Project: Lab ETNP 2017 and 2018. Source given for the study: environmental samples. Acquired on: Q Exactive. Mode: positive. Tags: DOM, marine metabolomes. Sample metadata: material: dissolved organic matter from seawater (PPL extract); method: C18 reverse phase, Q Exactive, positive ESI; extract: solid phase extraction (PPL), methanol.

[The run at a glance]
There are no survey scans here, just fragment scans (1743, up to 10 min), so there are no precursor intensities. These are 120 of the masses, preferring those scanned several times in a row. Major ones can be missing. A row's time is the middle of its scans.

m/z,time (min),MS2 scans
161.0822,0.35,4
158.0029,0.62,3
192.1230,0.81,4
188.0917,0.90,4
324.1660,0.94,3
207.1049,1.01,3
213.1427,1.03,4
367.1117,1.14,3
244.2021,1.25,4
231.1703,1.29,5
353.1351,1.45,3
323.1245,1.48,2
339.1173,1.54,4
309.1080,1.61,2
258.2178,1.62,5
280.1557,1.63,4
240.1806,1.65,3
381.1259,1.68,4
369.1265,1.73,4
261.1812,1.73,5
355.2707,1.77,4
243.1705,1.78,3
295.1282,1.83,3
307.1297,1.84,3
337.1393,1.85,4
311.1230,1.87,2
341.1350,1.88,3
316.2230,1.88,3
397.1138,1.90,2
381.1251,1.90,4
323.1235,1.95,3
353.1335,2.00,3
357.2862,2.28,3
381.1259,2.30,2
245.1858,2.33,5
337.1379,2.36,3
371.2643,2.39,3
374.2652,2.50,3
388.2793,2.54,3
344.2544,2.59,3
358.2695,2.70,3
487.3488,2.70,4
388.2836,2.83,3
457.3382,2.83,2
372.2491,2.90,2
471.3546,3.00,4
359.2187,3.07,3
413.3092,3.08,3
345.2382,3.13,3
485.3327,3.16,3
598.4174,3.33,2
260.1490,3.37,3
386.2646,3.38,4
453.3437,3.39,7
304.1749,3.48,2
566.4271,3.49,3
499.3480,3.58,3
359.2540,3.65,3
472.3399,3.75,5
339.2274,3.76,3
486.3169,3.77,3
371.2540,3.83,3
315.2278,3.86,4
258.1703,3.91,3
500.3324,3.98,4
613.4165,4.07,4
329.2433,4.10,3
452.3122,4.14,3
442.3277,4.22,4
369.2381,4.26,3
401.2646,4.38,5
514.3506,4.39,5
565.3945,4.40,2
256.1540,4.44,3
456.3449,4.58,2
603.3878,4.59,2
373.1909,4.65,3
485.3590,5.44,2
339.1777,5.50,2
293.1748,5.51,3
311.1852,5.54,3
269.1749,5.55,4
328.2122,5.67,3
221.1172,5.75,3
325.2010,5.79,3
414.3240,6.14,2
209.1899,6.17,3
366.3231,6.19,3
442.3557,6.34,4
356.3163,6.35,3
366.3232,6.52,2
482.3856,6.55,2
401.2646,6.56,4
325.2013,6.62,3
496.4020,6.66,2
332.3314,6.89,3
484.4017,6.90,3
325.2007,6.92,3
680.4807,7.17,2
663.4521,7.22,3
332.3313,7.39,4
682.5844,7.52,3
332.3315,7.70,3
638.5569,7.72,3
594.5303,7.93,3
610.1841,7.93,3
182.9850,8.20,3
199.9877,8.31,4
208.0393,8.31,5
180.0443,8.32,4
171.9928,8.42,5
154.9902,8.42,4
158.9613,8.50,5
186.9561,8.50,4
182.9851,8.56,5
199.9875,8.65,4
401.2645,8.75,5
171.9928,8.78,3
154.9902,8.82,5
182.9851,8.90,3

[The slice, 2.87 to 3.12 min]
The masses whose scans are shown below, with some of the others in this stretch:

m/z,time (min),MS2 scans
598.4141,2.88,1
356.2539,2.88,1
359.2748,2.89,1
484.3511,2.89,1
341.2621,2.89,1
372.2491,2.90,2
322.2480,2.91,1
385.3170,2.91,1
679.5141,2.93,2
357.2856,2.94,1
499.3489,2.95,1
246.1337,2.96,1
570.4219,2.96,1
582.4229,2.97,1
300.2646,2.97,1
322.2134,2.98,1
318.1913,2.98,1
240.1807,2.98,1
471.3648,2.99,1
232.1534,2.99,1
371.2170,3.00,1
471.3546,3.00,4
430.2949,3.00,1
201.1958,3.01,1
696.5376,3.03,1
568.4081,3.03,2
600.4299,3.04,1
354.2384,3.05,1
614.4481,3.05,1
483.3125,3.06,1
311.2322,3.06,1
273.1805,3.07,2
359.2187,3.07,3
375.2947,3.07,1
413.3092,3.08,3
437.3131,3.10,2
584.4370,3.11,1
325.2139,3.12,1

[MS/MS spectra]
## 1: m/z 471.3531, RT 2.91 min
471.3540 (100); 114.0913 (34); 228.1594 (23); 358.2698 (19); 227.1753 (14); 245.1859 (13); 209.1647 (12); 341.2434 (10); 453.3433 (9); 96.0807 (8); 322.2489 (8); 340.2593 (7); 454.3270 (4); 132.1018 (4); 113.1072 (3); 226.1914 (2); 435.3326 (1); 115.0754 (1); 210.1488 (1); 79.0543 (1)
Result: [M+H]+ of C24H46N4O5, probably NCCCCCC(=O)NCCCCCC(=O)NCCCCCC(=O)NCCCCCC(=O)O. Likely class: Fatty Acyls.
Assigned peaks: 96.0807: C6H10N+ | 113.1072: C6H13N2+ | 114.0913: C6H12NO+ (piece *C(=O)CCCCCN) | 132.1018: C6H14NO2+ (piece *NCCCCCC(=O)O) | 209.1647: C12H21N2O+ | 226.1914: C12H24N3O+ | 227.1753: C12H23N2O2+ (piece *C(=O)CCCCCNC(=O)CCCCCN) | 228.1594: C12H22NO3+ (piece *CCCCCC(=O)NCCCCCC(=O)O) | 245.1859: C12H25N2O3+ (piece *NCCCCCC(=O)NCCCCCC(=O)O) | 322.2489: C18H32N3O2+ (C6H15NO3 lost) | 340.2593: C18H34N3O3+ (piece *C(=O)CCCCCNC(=O)CCCCCNC(=O)CCCCCN) | 341.2434: C18H33N2O4+ (piece *CCCCCC(=O)NCCCCCC(=O)NCCCCCC(=O)O) | 358.2698: C18H36N3O4+ (piece *NCCCCCC(=O)NCCCCCC(=O)NCCCCCC(=O)O) | 453.3433: C24H45N4O4+ (H2O lost) | 454.3270: C24H44N3O5+ (NH3 lost) | 471.3540: precursor
Structure candidates for C24H46N4O5 [M+H]+, most likely first: NCCCCCC(=O)NCCCCCC(=O)NCCCCCC(=O)NCCCCCC(=O)O 0.77 | none of these 0.23

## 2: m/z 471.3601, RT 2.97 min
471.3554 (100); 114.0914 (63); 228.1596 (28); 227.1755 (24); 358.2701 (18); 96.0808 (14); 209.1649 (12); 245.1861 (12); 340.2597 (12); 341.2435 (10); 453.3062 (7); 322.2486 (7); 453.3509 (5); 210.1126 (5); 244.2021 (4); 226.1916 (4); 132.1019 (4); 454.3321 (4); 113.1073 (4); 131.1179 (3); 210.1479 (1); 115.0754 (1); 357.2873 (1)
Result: Tentative formulas, best first: C29H47N2O3+ 0.50; C26H51N2O3S+ 0.38. By mass alone: 132.1019 C6H14NO2+, 114.0914 C6H12NO+, 113.1073 C6H13N2+, 96.0808 C6H10N+.

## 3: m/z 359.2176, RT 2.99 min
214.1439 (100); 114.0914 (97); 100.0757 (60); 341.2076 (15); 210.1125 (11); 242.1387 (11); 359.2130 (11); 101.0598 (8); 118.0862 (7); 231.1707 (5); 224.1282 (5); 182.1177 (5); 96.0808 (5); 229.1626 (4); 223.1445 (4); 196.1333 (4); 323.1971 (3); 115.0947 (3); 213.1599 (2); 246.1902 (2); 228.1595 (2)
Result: Ion C17H31N2O6+, likely [M+H]+ of C17H30N2O6; structure open. Likely class: Carboxylic acids and derivatives.
Assigned peaks: 96.0808: C6H10N+ | 100.0757: C5H10NO+ | 101.0598: C5H9O2+ | 114.0914: C6H12NO+ | 118.0862: C5H12NO2+ | 182.1177: C10H16NO2+ (C7H15NO4 lost) | 210.1125: C11H16NO3+ (C6H15NO3 lost) | 214.1439: C11H20NO3+ (C6H11NO3 lost) | 224.1282: C12H18NO3+ (C5H13NO3 lost) | 231.1707: C11H23N2O3+ (C6H8O3 lost) | 242.1387: C12H20NO4+ (C5H11NO2 lost) | 341.2076: C17H29N2O5+ (H2O lost)
Structure candidates for C17H30N2O6 [M+H]+, most likely first: O=C(O)CCCCNC(=O)CCCCCNC(=O)CCCCC(=O)O (in silico) 0.17 | none of these 0.83

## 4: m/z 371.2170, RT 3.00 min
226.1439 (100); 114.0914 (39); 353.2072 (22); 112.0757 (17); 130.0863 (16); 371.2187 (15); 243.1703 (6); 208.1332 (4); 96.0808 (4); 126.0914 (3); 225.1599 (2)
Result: Composition C18H31N2O6+; not identified further.
Assigned peaks: 112.0757: C6H10NO+ | 114.0914: C6H12NO+ | 130.0863: C6H12NO2+ | 226.1439: C12H20NO3+ (C6H11NO3 lost) | 243.1703: C12H23N2O3+ (C6H8O3 lost) | 353.2072: C18H29N2O5+ (H2O lost) | 371.2187: precursor

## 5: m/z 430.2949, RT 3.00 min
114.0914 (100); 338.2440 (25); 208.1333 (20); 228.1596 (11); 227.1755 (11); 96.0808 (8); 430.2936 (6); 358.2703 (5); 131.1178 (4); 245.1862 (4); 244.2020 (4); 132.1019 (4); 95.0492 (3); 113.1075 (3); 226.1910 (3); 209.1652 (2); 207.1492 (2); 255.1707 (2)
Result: Ion formula probably C26H40NO4+.
Assigned peaks: 96.0808: C6H10N+ | 114.0914: C6H12NO+ | 208.1333: C12H18NO2+ | 228.1596: C12H22NO3+ | 338.2440: C20H34O4+• | 430.2936: precursor

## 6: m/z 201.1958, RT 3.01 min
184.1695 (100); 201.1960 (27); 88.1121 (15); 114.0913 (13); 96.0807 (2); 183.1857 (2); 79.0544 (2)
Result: Ion C11H25N2O+, likely [M+H]+ of C11H24N2O; structure open.
Assigned peaks: 88.1121: C5H14N+ (C6H11NO lost) | 114.0913: C6H12NO+ (C5H13N lost) | 184.1695: C11H22NO+ (NH3 lost) | 201.1960: precursor
Structure candidates for C11H24N2O [M+H]+, most likely first: 6-amino-N-(2-methylbutyl)hexanamide, CCC(C)CNC(=O)CCCCCN 0.23 | 6-amino-N-(3-methylbutyl)hexanamide, CC(C)CCNC(=O)CCCCCN 0.08 | none of these 0.69

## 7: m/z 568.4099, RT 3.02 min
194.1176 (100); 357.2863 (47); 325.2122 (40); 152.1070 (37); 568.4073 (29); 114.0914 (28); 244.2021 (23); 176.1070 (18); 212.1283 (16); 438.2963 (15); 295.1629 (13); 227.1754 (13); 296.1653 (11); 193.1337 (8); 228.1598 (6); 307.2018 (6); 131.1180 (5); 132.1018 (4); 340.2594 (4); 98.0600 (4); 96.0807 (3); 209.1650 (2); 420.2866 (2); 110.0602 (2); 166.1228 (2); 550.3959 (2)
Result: Tentative formulas, best first: C34H54N3O4+ 0.56. The first would be C34H53N3O4 as [M+H]+. Assuming C34H54N3O4+: fragment formulas: 325.2122 C17H29N2O4+, 307.2018 C17H27N2O3+, 296.1653 C19H22NO2+, 244.2021 C12H26N3O2+, 228.1598 C12H22NO3+, 227.1754 C12H23N2O2+, 212.1283 C11H18NO3+, 194.1176 C11H16NO2+, 193.1337 C11H17N2O+, 176.1070 C11H14NO+, 152.1070 C9H14NO+, 131.1180 C6H15N2O+, 114.0914 C6H12NO+.

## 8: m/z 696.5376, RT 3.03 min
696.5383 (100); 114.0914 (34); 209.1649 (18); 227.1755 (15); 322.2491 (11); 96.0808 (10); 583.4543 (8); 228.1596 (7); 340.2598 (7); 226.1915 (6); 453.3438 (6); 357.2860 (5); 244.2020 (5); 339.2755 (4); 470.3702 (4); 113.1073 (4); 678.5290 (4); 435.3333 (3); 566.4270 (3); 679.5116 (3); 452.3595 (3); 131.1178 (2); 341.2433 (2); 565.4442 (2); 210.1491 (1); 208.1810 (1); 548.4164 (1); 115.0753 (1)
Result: Ion C36H70N7O6+, likely [M+H]+ of C36H69N7O6; structure open.
Assigned peaks: 96.0808: C6H10N+ | 113.1073: C6H13N2+ | 114.0914: C6H12NO+ | 131.1178: C6H15N2O+ | 209.1649: C12H21N2O+ | 226.1915: C12H24N3O+ | 227.1755: C12H23N2O2+ | 228.1596: C12H22NO3+ | 244.2020: C12H26N3O2+ | 322.2491: C18H32N3O2+ | 339.2755: C18H35N4O2+ | 340.2598: C18H34N3O3+ | 357.2860: C18H37N4O3+ | 435.3333: C24H43N4O3+ | 452.3595: C24H46N5O3+ | 453.3438: C24H45N4O4+ | 470.3702: C24H48N5O4+ | 566.4270: C30H56N5O5+ (C6H14N2O lost) | 583.4543: C30H59N6O5+ (C6H11NO lost) | 678.5290: C36H68N7O5+ (H2O lost) | 679.5116: C36H67N6O6+ (NH3 lost) | 696.5383: precursor
Structure candidates, most likely first: NCCCCCC(=O)NCCCCCC(=O)NCCCCCC(=O)NCCCCCC(=O)NCCCCCC(=O)NCCCCCC(N)=O as [M+H]+ (in silico) 0.19 | O=C1CCCCCNC(=O)CCCCCNC(=O)CCCCCNC(=O)CCCCCNC(=O)CCCCCNC(=O)CCCCCN1 as [M+NH4]+ 0.03 | none of these 0.78

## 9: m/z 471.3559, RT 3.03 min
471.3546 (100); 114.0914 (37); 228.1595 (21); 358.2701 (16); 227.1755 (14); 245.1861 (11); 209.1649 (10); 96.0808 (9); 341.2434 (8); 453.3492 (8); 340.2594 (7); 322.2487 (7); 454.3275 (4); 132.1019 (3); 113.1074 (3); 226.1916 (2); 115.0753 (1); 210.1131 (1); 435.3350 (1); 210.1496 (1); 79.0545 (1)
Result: [M+H]+ of C24H46N4O5, probably NCCCCCC(=O)NCCCCCC(=O)NCCCCCC(=O)NCCCCCC(=O)O. Likely class: Fatty Acyls.
Assigned peaks: 96.0808: C6H10N+ | 113.1074: C6H13N2+ | 114.0914: C6H12NO+ (piece *C(=O)CCCCCN) | 132.1019: C6H14NO2+ (piece *NCCCCCC(=O)O) | 209.1649: C12H21N2O+ | 226.1916: C12H24N3O+ | 227.1755: C12H23N2O2+ (piece *C(=O)CCCCCNC(=O)CCCCCN) | 228.1595: C12H22NO3+ (piece *CCCCCC(=O)NCCCCCC(=O)O) | 245.1861: C12H25N2O3+ (piece *NCCCCCC(=O)NCCCCCC(=O)O) | 322.2487: C18H32N3O2+ (C6H15NO3 lost) | 340.2594: C18H34N3O3+ (piece *C(=O)CCCCCNC(=O)CCCCCNC(=O)CCCCCN) | 341.2434: C18H33N2O4+ (piece *CCCCCC(=O)NCCCCCC(=O)NCCCCCC(=O)O) | 358.2701: C18H36N3O4+ (piece *NCCCCCC(=O)NCCCCCC(=O)NCCCCCC(=O)O) | 454.3275: C24H44N3O5+ (NH3 lost) | 471.3546: precursor
Structure candidates for C24H46N4O5 [M+H]+, most likely first: NCCCCCC(=O)NCCCCCC(=O)NCCCCCC(=O)NCCCCCC(=O)O 0.77 | none of these 0.23

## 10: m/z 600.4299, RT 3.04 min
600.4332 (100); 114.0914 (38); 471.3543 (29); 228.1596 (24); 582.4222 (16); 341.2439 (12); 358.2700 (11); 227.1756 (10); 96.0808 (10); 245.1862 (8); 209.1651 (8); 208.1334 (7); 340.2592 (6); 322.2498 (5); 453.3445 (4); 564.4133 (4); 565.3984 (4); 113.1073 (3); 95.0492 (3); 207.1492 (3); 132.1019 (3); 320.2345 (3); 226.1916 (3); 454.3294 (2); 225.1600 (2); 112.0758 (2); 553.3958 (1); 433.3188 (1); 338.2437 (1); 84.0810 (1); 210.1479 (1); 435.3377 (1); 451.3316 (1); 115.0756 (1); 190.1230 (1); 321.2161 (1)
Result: By mass alone: 132.1019 C6H14NO2+, 114.0914 C6H12NO+, 113.1073 C6H13N2+, 96.0808 C6H10N+, 95.0492 C6H7O+.

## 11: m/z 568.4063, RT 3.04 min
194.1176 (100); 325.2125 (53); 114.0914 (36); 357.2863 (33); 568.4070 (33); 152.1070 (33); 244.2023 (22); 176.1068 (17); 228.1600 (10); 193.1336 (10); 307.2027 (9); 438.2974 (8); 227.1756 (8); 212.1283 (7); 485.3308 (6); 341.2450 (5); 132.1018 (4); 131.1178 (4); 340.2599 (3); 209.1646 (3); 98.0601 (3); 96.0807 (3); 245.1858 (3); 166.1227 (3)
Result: By mass alone: 152.1070 C9H14NO+, 114.0914 C6H12NO+.

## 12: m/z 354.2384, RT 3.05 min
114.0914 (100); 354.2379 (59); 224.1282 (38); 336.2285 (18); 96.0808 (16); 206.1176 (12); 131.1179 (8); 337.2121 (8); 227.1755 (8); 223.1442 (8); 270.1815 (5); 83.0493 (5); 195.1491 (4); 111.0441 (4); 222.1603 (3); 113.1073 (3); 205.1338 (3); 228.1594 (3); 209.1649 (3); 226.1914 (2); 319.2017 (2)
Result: Composition C18H32N3O4+; not identified further.
Assigned peaks: 83.0493: C5H7O+ | 96.0808: C6H10N+ | 114.0914: C6H12NO+ | 131.1179: C6H15N2O+ | 206.1176: C12H16NO2+ (C6H16N2O2 lost) | 223.1442: C12H19N2O2+ (C6H13NO2 lost) | 224.1282: C12H18NO3+ (C6H14N2O lost) | 227.1755: C12H23N2O2+ (C6H9NO2 lost) | 270.1815: C13H24N3O3+ (C5H8O lost) | 336.2285: C18H30N3O3+ (H2O lost) | 337.2121: C18H29N2O4+ (NH3 lost) | 354.2379: precursor

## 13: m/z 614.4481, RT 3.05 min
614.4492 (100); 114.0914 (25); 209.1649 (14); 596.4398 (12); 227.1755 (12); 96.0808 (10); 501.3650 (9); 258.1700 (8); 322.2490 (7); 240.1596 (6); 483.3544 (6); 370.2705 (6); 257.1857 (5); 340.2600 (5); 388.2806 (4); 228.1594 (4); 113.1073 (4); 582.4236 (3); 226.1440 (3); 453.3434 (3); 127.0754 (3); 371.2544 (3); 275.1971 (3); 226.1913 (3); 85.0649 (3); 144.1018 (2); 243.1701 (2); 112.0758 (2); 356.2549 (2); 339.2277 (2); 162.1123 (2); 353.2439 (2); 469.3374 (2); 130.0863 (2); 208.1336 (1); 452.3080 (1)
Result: Tentative formulas, best first: C31H60N5O7+ 0.30. Neutral losses: CH4O to 582.4236. By mass alone: 144.1018 C7H14NO2+, 130.0863 C6H12NO2+, 127.0754 C7H11O2+, 114.0914 C6H12NO+, 113.1073 C6H13N2+, 112.0758 C6H10NO+, 96.0808 C6H10N+, 85.0649 C5H9O+.

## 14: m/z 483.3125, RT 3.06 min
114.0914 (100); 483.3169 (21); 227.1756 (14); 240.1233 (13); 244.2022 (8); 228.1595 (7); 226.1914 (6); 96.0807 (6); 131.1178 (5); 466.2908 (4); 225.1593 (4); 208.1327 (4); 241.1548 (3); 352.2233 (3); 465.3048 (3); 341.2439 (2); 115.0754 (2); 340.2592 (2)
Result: By mass alone: 114.0914 C6H12NO+, 96.0807 C6H10N+.

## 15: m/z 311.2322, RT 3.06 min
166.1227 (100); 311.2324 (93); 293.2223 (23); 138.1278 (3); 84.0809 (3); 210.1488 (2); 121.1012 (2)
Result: Composition C17H31N2O3+; not identified further.
Assigned peaks: 166.1227: C10H16NO+ (C7H15NO2 lost) | 293.2223: C17H29N2O2+ (H2O lost) | 311.2324: precursor

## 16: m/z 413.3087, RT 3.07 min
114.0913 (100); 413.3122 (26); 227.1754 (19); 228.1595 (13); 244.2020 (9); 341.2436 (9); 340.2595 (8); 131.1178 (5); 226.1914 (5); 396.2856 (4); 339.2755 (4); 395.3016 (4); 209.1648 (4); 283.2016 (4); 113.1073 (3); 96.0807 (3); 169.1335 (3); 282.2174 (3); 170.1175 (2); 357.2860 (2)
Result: By mass alone: 131.1178 C6H15N2O+, 114.0913 C6H12NO+.

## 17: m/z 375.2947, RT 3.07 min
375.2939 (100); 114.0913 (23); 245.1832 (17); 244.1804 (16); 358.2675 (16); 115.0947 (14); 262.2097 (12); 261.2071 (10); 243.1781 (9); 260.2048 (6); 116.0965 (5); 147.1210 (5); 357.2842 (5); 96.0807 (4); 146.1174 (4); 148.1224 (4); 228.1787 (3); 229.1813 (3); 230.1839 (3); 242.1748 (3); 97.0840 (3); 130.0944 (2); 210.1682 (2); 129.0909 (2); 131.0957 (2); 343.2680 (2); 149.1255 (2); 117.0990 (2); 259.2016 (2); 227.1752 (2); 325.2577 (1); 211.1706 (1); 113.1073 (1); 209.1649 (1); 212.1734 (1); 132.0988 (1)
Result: Neutral losses: NH3 to 358.2675, H2O to 357.2842. By mass alone: 129.0909 C7H13O2+, 114.0913 C6H12NO+, 96.0807 C6H10N+.

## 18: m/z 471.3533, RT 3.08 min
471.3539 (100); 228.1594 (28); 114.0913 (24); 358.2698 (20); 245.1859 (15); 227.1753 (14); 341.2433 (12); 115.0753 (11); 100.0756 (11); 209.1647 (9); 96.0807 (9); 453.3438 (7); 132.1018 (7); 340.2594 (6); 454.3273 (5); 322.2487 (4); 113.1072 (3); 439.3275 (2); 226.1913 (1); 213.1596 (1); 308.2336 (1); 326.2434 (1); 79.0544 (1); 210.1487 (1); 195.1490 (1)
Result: [M+H]+ of C24H46N4O5, probably NCCCCCC(=O)NCCCCCC(=O)NCCCCCC(=O)NCCCCCC(=O)O. Likely class: Fatty Acyls.
Assigned peaks: 96.0807: C6H10N+ | 100.0756: C5H10NO+ | 113.1072: C6H13N2+ | 114.0913: C6H12NO+ (piece *C(=O)CCCCCN) | 115.0753: C6H11O2+ (piece *CCCCCC(=O)O) | 132.1018: C6H14NO2+ (piece *NCCCCCC(=O)O) | 209.1647: C12H21N2O+ | 213.1596: C11H21N2O2+ | 226.1913: C12H24N3O+ | 227.1753: C12H23N2O2+ (piece *C(=O)CCCCCNC(=O)CCCCCN) | 228.1594: C12H22NO3+ (piece *CCCCCC(=O)NCCCCCC(=O)O) | 245.1859: C12H25N2O3+ (piece *NCCCCCC(=O)NCCCCCC(=O)O) | 322.2487: C18H32N3O2+ (C6H15NO3 lost) | 340.2594: C18H34N3O3+ (piece *C(=O)CCCCCNC(=O)CCCCCNC(=O)CCCCCN) | 341.2433: C18H33N2O4+ (piece *CCCCCC(=O)NCCCCCC(=O)NCCCCCC(=O)O) | 358.2698: C18H36N3O4+ (piece *NCCCCCC(=O)NCCCCCC(=O)NCCCCCC(=O)O) | 439.3275: C23H43N4O4+ (CH4O lost) | 453.3438: C24H45N4O4+ (H2O lost) | 454.3273: C24H44N3O5+ (NH3 lost) | 471.3539: precursor
Structure candidates for C24H46N4O5 [M+H]+, most likely first: NCCCCCC(=O)NCCCCCC(=O)NCCCCCC(=O)NCCCCCC(=O)O 0.77 | none of these 0.23

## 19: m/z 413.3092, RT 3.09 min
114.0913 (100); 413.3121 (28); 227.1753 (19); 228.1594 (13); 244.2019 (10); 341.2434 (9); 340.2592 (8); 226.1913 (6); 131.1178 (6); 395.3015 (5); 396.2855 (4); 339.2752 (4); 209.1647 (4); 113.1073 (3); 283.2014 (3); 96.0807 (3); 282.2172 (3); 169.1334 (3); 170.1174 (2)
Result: Ion formula probably C21H41N4O4+.
Assigned peaks: 114.0913: C6H12NO+ | 131.1178: C6H15N2O+ | 226.1913: C12H24N3O+ (C9H17NO3 lost) | 227.1753: C12H23N2O2+ (C9H18N2O2 lost) | 228.1594: C12H22NO3+ (C9H19N3O lost) | 244.2019: C12H26N3O2+ (C9H15NO2 lost) | 339.2752: C18H35N4O2+ (C3H6O2 lost) | 340.2592: C18H34N3O3+ (C3H7NO lost) | 341.2434: C18H33N2O4+ (C3H8N2 lost) | 395.3015: C21H39N4O3+ (H2O lost) | 396.2855: C21H38N3O4+ (NH3 lost) | 413.3121: precursor

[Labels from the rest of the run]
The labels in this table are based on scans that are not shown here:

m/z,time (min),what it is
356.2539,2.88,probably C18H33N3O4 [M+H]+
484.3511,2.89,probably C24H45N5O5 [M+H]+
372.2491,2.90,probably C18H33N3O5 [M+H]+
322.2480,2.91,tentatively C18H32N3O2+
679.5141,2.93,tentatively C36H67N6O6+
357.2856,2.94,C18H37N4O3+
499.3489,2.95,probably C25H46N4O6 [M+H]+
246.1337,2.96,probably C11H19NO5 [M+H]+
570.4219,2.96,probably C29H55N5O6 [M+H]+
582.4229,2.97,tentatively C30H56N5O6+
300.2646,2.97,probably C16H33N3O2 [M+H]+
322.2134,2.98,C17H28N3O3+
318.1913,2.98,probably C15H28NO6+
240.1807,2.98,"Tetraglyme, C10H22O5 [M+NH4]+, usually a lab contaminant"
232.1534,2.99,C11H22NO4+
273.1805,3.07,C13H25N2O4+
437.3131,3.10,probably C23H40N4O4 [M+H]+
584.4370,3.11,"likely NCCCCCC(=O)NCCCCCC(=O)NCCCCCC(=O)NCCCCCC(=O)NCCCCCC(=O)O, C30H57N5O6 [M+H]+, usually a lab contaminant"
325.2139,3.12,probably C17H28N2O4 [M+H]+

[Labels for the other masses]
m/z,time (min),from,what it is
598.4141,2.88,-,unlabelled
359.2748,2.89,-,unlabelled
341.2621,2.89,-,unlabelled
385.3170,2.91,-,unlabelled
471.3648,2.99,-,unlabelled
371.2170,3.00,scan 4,C18H31N2O6+
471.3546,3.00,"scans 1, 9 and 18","likely NCCCCCC(=O)NCCCCCC(=O)NCCCCCC(=O)NCCCCCC(=O)O, C24H46N4O5 [M+H]+, usually a lab contaminant"
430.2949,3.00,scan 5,tentatively C26H40NO4+
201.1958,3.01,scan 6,probably C11H24N2O [M+H]+
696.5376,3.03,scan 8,probably C36H69N7O6 [M+H]+
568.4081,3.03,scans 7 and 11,unlabelled
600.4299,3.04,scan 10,unlabelled
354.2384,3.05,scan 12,C18H32N3O4+
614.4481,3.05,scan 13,unlabelled
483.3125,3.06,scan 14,unlabelled
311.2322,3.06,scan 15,C17H31N2O3+
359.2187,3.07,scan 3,probably C17H30N2O6 [M+H]+
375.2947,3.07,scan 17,unlabelled
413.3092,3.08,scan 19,tentatively C21H41N4O4+